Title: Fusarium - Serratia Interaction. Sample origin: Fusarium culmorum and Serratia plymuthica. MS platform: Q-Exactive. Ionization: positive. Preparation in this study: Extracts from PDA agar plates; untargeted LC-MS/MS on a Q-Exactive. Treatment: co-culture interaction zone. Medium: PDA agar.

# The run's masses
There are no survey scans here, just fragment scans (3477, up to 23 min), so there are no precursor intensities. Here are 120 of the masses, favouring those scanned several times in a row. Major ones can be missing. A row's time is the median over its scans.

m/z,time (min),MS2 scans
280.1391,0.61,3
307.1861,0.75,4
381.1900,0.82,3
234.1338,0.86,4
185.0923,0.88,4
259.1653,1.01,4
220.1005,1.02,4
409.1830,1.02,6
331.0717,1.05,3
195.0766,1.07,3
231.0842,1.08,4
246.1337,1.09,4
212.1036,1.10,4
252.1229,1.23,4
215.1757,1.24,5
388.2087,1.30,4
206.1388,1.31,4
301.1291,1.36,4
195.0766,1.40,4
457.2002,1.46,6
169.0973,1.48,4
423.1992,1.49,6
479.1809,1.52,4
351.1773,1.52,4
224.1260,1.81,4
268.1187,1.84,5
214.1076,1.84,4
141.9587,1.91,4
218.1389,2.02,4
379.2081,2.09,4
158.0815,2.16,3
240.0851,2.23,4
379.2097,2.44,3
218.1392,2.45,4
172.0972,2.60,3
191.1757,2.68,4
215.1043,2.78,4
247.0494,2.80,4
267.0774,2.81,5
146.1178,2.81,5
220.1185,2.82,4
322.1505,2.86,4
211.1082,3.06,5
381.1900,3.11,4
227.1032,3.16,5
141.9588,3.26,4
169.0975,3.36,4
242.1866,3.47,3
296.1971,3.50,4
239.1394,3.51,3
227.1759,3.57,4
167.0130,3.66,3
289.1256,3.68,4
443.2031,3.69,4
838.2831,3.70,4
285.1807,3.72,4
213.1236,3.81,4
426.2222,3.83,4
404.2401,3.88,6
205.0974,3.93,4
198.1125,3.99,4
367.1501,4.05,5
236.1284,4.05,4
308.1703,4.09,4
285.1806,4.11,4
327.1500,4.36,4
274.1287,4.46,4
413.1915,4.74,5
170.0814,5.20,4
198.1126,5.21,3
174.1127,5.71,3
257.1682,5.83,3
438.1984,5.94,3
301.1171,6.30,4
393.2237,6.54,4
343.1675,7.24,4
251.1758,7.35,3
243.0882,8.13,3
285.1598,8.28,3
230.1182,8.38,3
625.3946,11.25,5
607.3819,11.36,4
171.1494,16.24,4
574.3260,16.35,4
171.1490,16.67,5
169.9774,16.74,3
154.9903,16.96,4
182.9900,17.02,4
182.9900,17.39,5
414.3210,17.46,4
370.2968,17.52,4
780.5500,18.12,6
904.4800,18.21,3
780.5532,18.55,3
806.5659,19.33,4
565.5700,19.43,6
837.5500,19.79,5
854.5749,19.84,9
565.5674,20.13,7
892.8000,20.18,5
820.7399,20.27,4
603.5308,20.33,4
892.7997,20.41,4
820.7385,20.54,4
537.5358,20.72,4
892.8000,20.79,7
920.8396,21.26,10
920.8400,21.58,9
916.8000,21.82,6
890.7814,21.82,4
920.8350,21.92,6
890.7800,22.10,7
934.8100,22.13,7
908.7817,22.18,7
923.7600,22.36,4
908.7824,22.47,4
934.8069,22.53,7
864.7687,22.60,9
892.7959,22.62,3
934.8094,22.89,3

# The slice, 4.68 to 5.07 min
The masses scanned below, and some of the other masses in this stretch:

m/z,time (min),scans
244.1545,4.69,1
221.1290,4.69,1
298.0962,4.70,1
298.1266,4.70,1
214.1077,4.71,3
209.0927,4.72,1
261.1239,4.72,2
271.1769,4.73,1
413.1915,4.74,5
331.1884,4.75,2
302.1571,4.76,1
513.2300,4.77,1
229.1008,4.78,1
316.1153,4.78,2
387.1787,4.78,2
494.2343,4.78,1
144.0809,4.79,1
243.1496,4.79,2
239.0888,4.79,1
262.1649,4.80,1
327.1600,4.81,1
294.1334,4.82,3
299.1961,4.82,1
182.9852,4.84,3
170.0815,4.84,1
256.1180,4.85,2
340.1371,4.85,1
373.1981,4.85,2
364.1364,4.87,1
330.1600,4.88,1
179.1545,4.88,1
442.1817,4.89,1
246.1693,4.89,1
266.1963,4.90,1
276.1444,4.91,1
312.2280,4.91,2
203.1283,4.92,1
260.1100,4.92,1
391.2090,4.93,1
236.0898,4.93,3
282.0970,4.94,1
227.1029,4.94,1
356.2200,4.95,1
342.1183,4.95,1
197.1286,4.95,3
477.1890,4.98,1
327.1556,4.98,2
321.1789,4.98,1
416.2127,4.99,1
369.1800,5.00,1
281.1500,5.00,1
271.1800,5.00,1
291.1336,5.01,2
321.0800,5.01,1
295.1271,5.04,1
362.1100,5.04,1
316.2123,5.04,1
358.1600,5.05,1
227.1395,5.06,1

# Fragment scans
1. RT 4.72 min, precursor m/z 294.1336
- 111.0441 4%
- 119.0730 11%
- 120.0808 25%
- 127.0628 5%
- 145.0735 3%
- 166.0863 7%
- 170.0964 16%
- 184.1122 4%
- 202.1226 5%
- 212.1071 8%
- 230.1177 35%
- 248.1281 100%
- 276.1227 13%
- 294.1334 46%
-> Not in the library, but it fragments like 2-[[(1R)-1-carboxy-2-phenylethyl]amino]pentanedioic acid (O=C(O)CCC(NC(Cc1ccccc1)C(=O)O)C(=O)O) offset by -1.9793 = +CH2 -O. Likely C15H19NO5, observed as [M+H]+. Treat the relationship as a lead only.
Peak formulas, by exact mass: 294.1334 C15H20NO5+ precursor; 248.1281 C14H18NO3+ loss of CH2O2; 230.1177 C14H16NO2+ loss of CH2O2 + H2O; 212.1071 C14H14NO+; 202.1226 C13H16NO+ loss of C2H4O4; 184.1122 C13H14N+ loss of C2H6O5; 166.0863 C9H12NO2+ loss of C6H8O3; 120.0808 C8H10N+ loss of C7H10O5; 119.0730 C8H9N+•

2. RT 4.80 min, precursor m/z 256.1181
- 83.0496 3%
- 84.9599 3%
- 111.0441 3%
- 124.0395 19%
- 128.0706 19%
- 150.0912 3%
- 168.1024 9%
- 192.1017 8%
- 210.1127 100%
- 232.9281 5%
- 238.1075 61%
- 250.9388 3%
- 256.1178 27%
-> Likely formula C12H17NO5 ([M+H]+, ion C12H18NO5+).
Peak formulas, by exact mass: 256.1178 C12H18NO5+ precursor; 238.1075 C12H16NO4+ loss of H2O; 210.1127 C11H16NO3+ loss of CH2O2; 192.1017 C11H14NO2+ loss of CH2O2 + H2O; 168.1024 C9H14NO2+ loss of C3H4O3; 128.0706 C6H10NO2+ loss of C6H8O3; 124.0395 C6H6NO2+ loss of C6H12O3

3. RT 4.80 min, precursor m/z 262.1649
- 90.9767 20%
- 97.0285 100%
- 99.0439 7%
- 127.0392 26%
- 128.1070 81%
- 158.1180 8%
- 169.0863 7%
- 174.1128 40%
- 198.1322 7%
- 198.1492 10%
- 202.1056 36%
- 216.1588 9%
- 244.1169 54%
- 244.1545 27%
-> Neutral losses: H2O to 244.1545, CH2O2 + H2O to 198.1492. Fragments with one fitting formula: 158.1180 C8H16NO2+.

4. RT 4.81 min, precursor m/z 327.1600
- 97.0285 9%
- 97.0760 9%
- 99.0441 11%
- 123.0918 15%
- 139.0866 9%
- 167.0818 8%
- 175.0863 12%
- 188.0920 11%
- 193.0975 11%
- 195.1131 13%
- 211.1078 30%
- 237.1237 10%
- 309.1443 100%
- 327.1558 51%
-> Fragments with one fitting formula: 167.0818 C8H11N2O2+, 123.0918 C7H11N2+, 97.0760 C5H9N2+.

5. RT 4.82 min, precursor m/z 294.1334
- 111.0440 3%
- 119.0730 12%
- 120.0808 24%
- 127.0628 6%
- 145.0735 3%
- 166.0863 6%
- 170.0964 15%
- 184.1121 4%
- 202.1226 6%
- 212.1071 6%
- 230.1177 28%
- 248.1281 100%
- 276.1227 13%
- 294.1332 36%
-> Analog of 2-[[(1R)-1-carboxy-2-phenylethyl]amino]pentanedioic acid (O=C(O)CCC(NC(Cc1ccccc1)C(=O)O)C(=O)O); mass difference -1.9793, +CH2 -O. So [M+H]+ of C15H19NO5. The link is tentative.
Peak formulas, by exact mass: 294.1332 C15H20NO5+ precursor; 248.1281 C14H18NO3+ loss of CH2O2; 230.1177 C14H16NO2+ loss of CH2O2 + H2O; 212.1071 C14H14NO+; 202.1226 C13H16NO+ loss of C2H4O4; 184.1121 C13H14N+ loss of C2H6O5; 166.0863 C9H12NO2+ loss of C6H8O3; 120.0808 C8H10N+ loss of C7H10O5; 119.0730 C8H9N+•

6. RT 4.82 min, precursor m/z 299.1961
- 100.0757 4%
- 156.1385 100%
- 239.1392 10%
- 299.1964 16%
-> Likely formula C15H26N2O4 ([M+H]+, ion C15H27N2O4+). Class: Carboxylic acids and derivatives.
Peak formulas, by exact mass: 299.1964 C15H27N2O4+ precursor; 239.1392 C12H19N2O3+ loss of C3H8O; 156.1385 C9H18NO+ loss of C6H9NO3

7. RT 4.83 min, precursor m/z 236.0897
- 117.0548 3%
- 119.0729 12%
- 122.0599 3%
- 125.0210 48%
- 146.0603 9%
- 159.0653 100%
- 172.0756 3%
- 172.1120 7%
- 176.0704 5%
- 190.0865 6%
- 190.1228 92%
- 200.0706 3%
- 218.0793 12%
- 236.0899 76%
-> Likely formula C10H15NO4 ([M+Na]+, ion C10H15NNaO4+).
Peak formulas, by exact mass: 236.0899 C10H15NNaO4+ precursor; 218.0793 C10H13NNaO3+ loss of H2O; 176.0704 C10H10NO2+; 159.0653 C7H11O4+ loss of C3H4NNa; 146.0603 C9H8NO+; 125.0210 C4H6NaO3+ loss of C6H9NO; 119.0729 C8H9N+•
Structure candidates for C10H15NO4 [M+Na]+, most likely first: C#CCCCC(=O)NC(C(=O)O)C(C)O (in silico): 9%; 1-(3-oxobutanoylamino)cyclopentane-1-carboxylic acid, CC(=O)CC(=O)NC1(C(=O)O)CCCC1: 4%; 3-oxo-C6-homoserine lactone, CCCC(=O)CC(=O)NC1CCOC1=O: 3%; something else: 84%

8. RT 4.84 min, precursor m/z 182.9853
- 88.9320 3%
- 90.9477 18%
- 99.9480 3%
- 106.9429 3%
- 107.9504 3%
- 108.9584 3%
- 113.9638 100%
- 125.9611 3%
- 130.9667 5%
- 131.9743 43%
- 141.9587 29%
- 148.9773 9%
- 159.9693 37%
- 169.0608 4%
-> Probably not a sample metabolite as such: iron adduct ion, FeC5H7N2O2+.

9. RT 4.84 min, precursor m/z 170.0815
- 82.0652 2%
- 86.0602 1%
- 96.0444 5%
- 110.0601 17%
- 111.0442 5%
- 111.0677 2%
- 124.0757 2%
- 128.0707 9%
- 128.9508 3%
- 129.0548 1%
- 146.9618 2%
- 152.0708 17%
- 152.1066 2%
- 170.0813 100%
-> Composition C8H12NO3+; not identified further.
Peak formulas, by exact mass: 170.0813 C8H12NO3+ precursor; 152.0708 C8H10NO2+ loss of H2O; 129.0548 C6H9O3+ loss of C2H3N; 128.0707 C6H10NO2+ loss of C2H2O; 124.0757 C7H10NO+ loss of CH2O2; 111.0442 C6H7O2+ loss of C2H5NO; 110.0601 C6H8NO+ loss of C2H4O2; 96.0444 C5H6NO+ loss of C3H6O2; 86.0602 C4H8NO+ loss of C4H4O2; 82.0652 C5H8N+ loss of C3H4O3

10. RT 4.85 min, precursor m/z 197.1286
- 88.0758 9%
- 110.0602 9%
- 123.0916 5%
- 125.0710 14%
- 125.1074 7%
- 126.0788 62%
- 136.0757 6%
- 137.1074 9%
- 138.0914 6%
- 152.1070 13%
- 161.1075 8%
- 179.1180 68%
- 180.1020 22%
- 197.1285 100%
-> Composition C10H17N2O2+; not identified further.
Peak formulas, by exact mass: 197.1285 C10H17N2O2+ precursor; 180.1020 C10H14NO2+ loss of NH3; 179.1180 C10H15N2O+ loss of H2O; 161.1075 C10H13N2+ loss of 2 H2O; 152.1070 C9H14NO+ loss of CH3NO; 138.0914 C8H12NO+ loss of C2H5NO; 137.1074 C8H13N2+ loss of C2H4O2; 136.0757 C8H10NO+ loss of C2H7NO; 125.1074 C7H13N2+ loss of C3H4O2; 125.0710 C6H9N2O+ loss of C4H8O; 123.0916 C7H11N2+ loss of C3H6O2; 110.0602 C6H8NO+ loss of C4H9NO; 88.0758 C4H10NO+ loss of C6H7NO

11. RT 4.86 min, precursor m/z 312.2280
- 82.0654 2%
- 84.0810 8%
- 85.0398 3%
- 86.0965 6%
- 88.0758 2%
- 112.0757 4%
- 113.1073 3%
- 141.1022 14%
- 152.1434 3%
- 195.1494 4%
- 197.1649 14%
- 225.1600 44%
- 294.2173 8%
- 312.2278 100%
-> Best ion formula, uncertain: C16H30N3O3+.
Peak formulas, by exact mass: 312.2278 C16H30N3O3+ precursor; 294.2173 C16H28N3O2+ loss of H2O; 225.1600 C12H21N2O2+ loss of C4H9NO; 197.1649 C11H21N2O+ loss of C5H9NO2; 195.1494 C11H19N2O+ loss of C5H11NO2; 152.1434 C10H18N+ loss of C6H12N2O3; 141.1022 C7H13N2O+ loss of C9H17NO2; 113.1073 C6H13N2+ loss of C10H17NO3; 112.0757 C6H10NO+; 88.0758 C4H10NO+; 86.0965 C5H12N+; 85.0398 C3H5N2O+; 84.0810 C5H10N+; 82.0654 C5H8N+

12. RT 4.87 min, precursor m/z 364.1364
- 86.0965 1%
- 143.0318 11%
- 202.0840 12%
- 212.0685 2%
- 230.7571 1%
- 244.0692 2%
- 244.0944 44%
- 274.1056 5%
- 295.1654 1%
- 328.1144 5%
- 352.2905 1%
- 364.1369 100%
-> Likely formula C16H23NO7 ([M+Na]+, ion C16H23NNaO7+).
Peak formulas, by exact mass: 364.1369 C16H23NNaO7+ precursor; 274.1056 C13H17NNaO4+ loss of C3H6O3; 244.0944 C12H15NNaO3+ loss of C4H8O4; 212.0685 C11H11NNaO2+ loss of C5H12O5; 202.0840 C10H13NNaO2+ loss of C6H10O5; 143.0318 C4H8NaO4+

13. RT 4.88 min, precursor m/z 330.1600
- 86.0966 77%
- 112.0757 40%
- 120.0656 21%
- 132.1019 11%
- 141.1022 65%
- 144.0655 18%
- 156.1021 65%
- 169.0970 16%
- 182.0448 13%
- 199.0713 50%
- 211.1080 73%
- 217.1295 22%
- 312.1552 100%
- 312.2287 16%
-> Fragments with one fitting formula: 120.0656 C4H10NO3+, 86.0966 C5H12N+.

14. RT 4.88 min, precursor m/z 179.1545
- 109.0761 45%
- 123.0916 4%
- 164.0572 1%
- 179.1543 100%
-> Likely formula C11H18N2 ([M+H]+, ion C11H19N2+).
Peak formulas, by exact mass: 179.1543 C11H19N2+ precursor; 123.0916 C7H11N2+ loss of C4H8; 109.0761 C6H9N2+ loss of C5H10

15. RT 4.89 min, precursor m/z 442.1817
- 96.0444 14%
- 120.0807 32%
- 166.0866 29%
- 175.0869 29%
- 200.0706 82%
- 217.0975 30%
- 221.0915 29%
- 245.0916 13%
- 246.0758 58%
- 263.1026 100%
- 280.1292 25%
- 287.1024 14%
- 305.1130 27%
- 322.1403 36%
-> Likely formula C19H27N3O9 ([M+H]+, ion C19H28N3O9+).
Peak formulas, by exact mass: 322.1403 C15H20N3O5+ loss of C4H8O4; 305.1130 C15H17N2O5+ loss of C4H11NO4; 280.1292 C13H18N3O4+ loss of C6H10O5; 263.1026 C13H15N2O4+ loss of C6H13NO5; 246.0758 C13H12NO4+ loss of C6H16N2O5; 245.0916 C13H13N2O3+ loss of C6H15NO6; 221.0915 C11H13N2O3+; 217.0975 C12H13N2O2+; 200.0706 C12H10NO2+; 175.0869 C10H11N2O+; 166.0866 C9H12NO2+; 120.0807 C8H10N+; 96.0444 C5H6NO+

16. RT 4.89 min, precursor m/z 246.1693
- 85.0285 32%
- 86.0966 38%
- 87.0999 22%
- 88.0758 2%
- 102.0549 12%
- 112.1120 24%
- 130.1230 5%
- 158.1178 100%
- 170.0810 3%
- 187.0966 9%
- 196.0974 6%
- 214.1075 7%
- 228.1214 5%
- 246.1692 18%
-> Composition C12H24NO4+; not identified further. Class: Carboxylic acids and derivatives.
Peak formulas, by exact mass: 246.1692 C12H24NO4+ precursor; 187.0966 C9H15O4+ loss of C3H9N; 158.1178 C8H16NO2+ loss of C4H8O2; 130.1230 C7H16NO+ loss of C5H8O3; 112.1120 C7H14N+ loss of C5H10O4; 102.0549 C4H8NO2+ loss of C8H16O2; 86.0966 C5H12N+ loss of C7H12O4; 85.0285 C4H5O2+ loss of C8H19NO2

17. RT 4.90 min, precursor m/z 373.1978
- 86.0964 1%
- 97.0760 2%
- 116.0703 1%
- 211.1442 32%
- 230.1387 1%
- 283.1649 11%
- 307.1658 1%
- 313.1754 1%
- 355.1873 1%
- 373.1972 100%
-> Composition C17H29N2O7+; not identified further. This ion alone may not settle the call.
Peak formulas, by exact mass: 373.1972 C17H29N2O7+ precursor; 355.1873 C17H27N2O6+ loss of H2O; 283.1649 C14H23N2O4+ loss of C3H6O3; 230.1387 C11H20NO4+ loss of C6H9NO3; 211.1442 C11H19N2O2+ loss of C6H10O5; 97.0760 C5H9N2+

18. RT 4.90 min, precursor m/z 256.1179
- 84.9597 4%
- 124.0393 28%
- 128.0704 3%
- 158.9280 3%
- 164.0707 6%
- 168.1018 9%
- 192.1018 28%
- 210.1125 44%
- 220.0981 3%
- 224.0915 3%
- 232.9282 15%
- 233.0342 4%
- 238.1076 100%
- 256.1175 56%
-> Likely formula C12H17NO5 ([M+H]+, ion C12H18NO5+).
Peak formulas, by exact mass: 256.1175 C12H18NO5+ precursor; 238.1076 C12H16NO4+ loss of H2O; 210.1125 C11H16NO3+ loss of CH2O2; 192.1018 C11H14NO2+ loss of CH2O2 + H2O; 168.1018 C9H14NO2+ loss of C3H4O3; 164.0707 C9H10NO2+ loss of C3H8O3; 124.0393 C6H6NO2+ loss of C6H12O3

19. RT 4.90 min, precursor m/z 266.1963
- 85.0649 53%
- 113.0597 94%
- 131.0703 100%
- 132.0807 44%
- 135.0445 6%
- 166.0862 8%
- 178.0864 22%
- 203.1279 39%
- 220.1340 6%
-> Composition C12H28NO5+; not identified further.
Peak formulas, by exact mass: 203.1279 C10H19O4+; 131.0703 C6H11O3+; 113.0597 C6H9O2+; 85.0649 C5H9O+

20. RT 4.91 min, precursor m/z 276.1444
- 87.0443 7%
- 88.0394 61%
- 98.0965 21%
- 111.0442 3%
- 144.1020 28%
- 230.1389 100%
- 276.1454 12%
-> Likely formula C12H21NO6 ([M+H]+, ion C12H22NO6+).
Peak formulas, by exact mass: 276.1454 C12H22NO6+ precursor; 230.1389 C11H20NO4+ loss of CH2O2; 144.1020 C7H14NO2+ loss of C5H8O4; 98.0965 C6H12N+ loss of C6H10O6; 88.0394 C3H6NO2+ loss of C9H16O4; 87.0443 C4H7O2+ loss of C8H15NO4

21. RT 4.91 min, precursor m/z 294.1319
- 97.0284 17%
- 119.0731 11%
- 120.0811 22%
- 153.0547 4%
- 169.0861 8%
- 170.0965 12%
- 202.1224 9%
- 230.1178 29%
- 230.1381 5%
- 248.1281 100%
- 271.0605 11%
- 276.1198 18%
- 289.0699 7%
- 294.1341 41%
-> Likely formula C15H19NO5 ([M+H]+, ion C15H20NO5+). Class: Carboxylic acids and derivatives.
Peak formulas, by exact mass: 294.1341 C15H20NO5+ precursor; 248.1281 C14H18NO3+ loss of CH2O2; 230.1178 C14H16NO2+ loss of CH2O2 + H2O; 202.1224 C13H16NO+ loss of C2H4O4; 170.0965 C12H12N+ loss of C3H8O5; 169.0861 C9H13O3+ loss of C6H7NO2; 153.0547 C8H9O3+ loss of C7H11NO2; 120.0811 C8H10N+ loss of C7H10O5; 119.0731 C8H9N+•; 97.0284 C5H5O2+ loss of C10H15NO3

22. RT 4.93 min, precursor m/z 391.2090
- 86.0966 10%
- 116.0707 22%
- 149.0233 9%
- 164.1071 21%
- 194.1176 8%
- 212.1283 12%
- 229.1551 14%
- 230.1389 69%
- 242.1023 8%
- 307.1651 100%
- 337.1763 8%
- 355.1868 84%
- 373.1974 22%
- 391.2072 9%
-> Likely formula C17H30N2O8 ([M+H]+, ion C17H31N2O8+).
Peak formulas, by exact mass: 391.2072 C17H31N2O8+ precursor; 373.1974 C17H29N2O7+ loss of H2O; 355.1868 C17H27N2O6+ loss of 2 H2O; 337.1763 C17H25N2O5+ loss of 3 H2O; 307.1651 C16H23N2O4+; 242.1023 C11H16NO5+ loss of C6H15NO3; 230.1389 C11H20NO4+ loss of C6H11NO4; 229.1551 C11H21N2O3+ loss of C6H10O5; 212.1283 C11H18NO3+ loss of C6H13NO5; 194.1176 C11H16NO2+ loss of C6H15NO6; 164.1071 C10H14NO+; 149.0233 C8H5O3+; 116.0707 C5H10NO2+; 86.0966 C5H12N+
Structure candidates for C17H30N2O8 [M+H]+, most likely first: CC(C)CC(NCC(=O)C(O)C(O)C(O)CO)C(=O)N1CCCC1C(=O)O (in silico): 15%; something else: 85%

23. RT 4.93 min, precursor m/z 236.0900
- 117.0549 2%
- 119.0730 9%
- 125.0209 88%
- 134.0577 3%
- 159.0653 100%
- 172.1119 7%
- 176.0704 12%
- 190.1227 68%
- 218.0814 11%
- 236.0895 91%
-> Likely formula C10H15NO4 ([M+Na]+, ion C10H15NNaO4+).
Peak formulas, by exact mass: 236.0895 C10H15NNaO4+ precursor; 176.0704 C10H10NO2+; 159.0653 C7H11O4+ loss of C3H4NNa; 125.0209 C4H6NaO3+ loss of C6H9NO
Structure candidates for C10H15NO4 [M+Na]+, most likely first: C#CCCCC(=O)NC(C(=O)O)C(C)O (in silico): 9%; 1-(3-oxobutanoylamino)cyclopentane-1-carboxylic acid, CC(=O)CC(=O)NC1(C(=O)O)CCCC1: 4%; 3-oxo-C6-homoserine lactone, CCCC(=O)CC(=O)NC1CCOC1=O: 3%; something else: 84%

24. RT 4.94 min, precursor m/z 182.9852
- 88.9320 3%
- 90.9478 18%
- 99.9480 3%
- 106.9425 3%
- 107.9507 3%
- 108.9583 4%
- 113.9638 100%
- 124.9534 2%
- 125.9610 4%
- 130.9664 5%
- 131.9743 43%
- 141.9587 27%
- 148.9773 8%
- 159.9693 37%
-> Probably not a sample metabolite as such: iron adduct ion, FeC5H7N2O2+.

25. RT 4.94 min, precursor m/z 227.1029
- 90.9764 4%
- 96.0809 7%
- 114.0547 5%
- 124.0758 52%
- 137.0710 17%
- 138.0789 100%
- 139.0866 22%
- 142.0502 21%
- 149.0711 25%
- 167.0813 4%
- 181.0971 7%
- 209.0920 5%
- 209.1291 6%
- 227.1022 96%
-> Likely formula C10H14N2O4 ([M+H]+, ion C10H15N2O4+).
Peak formulas, by exact mass: 227.1022 C10H15N2O4+ precursor; 209.0920 C10H13N2O3+ loss of H2O; 181.0971 C9H13N2O2+ loss of CH2O2; 167.0813 C8H11N2O2+ loss of C2H4O2; 149.0711 C8H9N2O+ loss of C2H6O3; 142.0502 C6H8NO3+ loss of C4H7NO; 139.0866 C7H11N2O+ loss of C3H4O3; 138.0789 C7H10N2O+•; 137.0710 C7H9N2O+ loss of C3H6O3; 124.0758 C7H10NO+ loss of C3H5NO3; 114.0547 C5H8NO2+ loss of C5H7NO2; 96.0809 C6H10N+ loss of C4H5NO4

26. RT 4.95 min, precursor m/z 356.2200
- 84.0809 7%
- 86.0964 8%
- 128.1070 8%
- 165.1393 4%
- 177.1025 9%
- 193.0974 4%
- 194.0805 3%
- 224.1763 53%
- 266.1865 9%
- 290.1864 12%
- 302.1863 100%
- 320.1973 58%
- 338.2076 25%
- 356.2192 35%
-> Fragments with one fitting formula: 86.0964 C5H12N+, 84.0809 C5H10N+. Formula candidates: C17H30N3O5+, score 0.41.

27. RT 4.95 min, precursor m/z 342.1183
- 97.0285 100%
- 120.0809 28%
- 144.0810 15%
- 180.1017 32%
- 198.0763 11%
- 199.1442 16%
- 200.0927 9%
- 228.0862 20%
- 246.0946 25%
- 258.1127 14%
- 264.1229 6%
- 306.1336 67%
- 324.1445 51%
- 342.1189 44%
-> Best ion formula, uncertain: C15H20NO8+.
Peak formulas, by exact mass: 342.1189 C15H20NO8+ precursor; 264.1229 C14H18NO4+ loss of CH2O4; 228.0862 C10H14NO5+ loss of C5H6O3; 200.0927 C9H14NO4+ loss of C6H6O4; 198.0763 C9H12NO4+ loss of C6H8O4; 180.1017 C10H14NO2+ loss of C5H6O6; 144.0810 C10H10N+ loss of C5H10O8; 120.0809 C8H10N+; 97.0285 C5H5O2+

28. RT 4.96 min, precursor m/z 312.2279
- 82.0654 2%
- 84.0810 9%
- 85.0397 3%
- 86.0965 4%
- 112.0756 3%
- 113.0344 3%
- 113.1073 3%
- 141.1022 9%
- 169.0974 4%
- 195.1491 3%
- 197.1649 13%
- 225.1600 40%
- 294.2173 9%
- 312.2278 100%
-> Best ion formula, uncertain: C16H30N3O3+.
Peak formulas, by exact mass: 312.2278 C16H30N3O3+ precursor; 294.2173 C16H28N3O2+ loss of H2O; 225.1600 C12H21N2O2+ loss of C4H9NO; 197.1649 C11H21N2O+ loss of C5H9NO2; 195.1491 C11H19N2O+ loss of C5H11NO2; 169.0974 C8H13N2O2+ loss of C8H17NO; 141.1022 C7H13N2O+ loss of C9H17NO2; 113.1073 C6H13N2+ loss of C10H17NO3; 113.0344 C4H5N2O2+ loss of C12H25NO; 112.0756 C6H10NO+; 86.0965 C5H12N+; 85.0397 C3H5N2O+; 84.0810 C5H10N+; 82.0654 C5H8N+

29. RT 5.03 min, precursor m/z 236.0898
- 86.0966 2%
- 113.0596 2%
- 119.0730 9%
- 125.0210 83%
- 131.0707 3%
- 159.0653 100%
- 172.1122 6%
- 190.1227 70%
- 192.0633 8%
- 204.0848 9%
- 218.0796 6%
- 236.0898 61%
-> Likely formula C10H15NO4 ([M+Na]+, ion C10H15NNaO4+).
Peak formulas, by exact mass: 236.0898 C10H15NNaO4+ precursor; 218.0796 C10H13NNaO3+ loss of H2O; 192.0633 C8H11NNaO3+ loss of C2H4O; 159.0653 C7H11O4+ loss of C3H4NNa; 125.0210 C4H6NaO3+ loss of C6H9NO
Structure candidates for C10H15NO4 [M+Na]+, most likely first: C#CCCCC(=O)NC(C(=O)O)C(C)O (in silico): 9%; 1-(3-oxobutanoylamino)cyclopentane-1-carboxylic acid, CC(=O)CC(=O)NC1(C(=O)O)CCCC1: 4%; 3-oxo-C6-homoserine lactone, CCCC(=O)CC(=O)NC1CCOC1=O: 3%; something else: 84%

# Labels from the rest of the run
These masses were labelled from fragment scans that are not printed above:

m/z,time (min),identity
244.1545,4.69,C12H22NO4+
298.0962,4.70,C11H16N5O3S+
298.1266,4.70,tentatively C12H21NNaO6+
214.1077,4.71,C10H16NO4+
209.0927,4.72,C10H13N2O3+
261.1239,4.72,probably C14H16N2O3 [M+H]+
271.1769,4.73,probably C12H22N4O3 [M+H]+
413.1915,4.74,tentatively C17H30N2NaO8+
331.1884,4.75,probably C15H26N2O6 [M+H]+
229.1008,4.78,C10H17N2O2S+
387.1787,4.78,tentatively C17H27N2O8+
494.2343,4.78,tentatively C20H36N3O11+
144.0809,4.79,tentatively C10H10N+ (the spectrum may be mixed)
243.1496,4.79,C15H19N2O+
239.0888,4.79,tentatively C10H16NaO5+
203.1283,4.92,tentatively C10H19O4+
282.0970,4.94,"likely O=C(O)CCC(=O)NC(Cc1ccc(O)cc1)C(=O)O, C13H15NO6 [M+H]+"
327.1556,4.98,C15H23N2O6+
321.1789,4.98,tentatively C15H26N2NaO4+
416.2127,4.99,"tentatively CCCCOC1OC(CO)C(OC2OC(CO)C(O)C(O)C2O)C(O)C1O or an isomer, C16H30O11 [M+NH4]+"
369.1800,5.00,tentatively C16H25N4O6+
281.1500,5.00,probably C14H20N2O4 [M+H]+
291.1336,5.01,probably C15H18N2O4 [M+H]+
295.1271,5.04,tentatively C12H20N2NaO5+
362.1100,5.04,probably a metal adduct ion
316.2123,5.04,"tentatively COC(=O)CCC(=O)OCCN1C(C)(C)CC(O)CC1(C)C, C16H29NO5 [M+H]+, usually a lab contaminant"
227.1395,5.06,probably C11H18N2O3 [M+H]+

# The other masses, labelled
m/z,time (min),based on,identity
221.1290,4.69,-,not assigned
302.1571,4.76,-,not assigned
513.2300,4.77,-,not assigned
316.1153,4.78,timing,probably [M+Na]+ of the molecule that gives 294.1334 (C15H19NO5)
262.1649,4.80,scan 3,not assigned
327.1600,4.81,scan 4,not assigned
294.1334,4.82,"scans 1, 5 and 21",probably C15H19NO5 [M+H]+
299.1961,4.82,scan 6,probably C15H26N2O4 [M+H]+
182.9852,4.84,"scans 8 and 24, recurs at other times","probably an iron adduct ion (perhaps background, or a peak's tail)"
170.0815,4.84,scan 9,C8H12NO3+
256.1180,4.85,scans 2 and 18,probably C12H17NO5 [M+H]+
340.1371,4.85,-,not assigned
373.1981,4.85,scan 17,probably C17H29N2O7+
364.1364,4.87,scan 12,probably C16H23NO7 [M+Na]+
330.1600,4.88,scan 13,not assigned
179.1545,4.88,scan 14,probably C11H18N2 [M+H]+
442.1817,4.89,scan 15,probably C19H27N3O9 [M+H]+
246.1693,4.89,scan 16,C12H24NO4+
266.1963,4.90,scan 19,C12H28NO5+
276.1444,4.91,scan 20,probably C12H21NO6 [M+H]+
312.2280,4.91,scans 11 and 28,tentatively C16H30N3O3+
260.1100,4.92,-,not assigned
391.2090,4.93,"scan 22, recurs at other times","probably C17H30N2O8 [M+H]+ (perhaps background, or a peak's tail)"
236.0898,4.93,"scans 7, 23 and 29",probably C10H15NO4 [M+Na]+
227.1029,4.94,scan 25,probably C10H14N2O4 [M+H]+
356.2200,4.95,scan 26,not assigned
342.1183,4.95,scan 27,tentatively C15H20NO8+
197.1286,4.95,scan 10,C10H17N2O2+
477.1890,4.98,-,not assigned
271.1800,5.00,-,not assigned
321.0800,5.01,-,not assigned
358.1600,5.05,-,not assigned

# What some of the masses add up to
- At 4.82 min, 2 masses probably come from one molecule, C15H19NO5: 294.1334 [M+H]+ and 316.1153 [M+Na]+.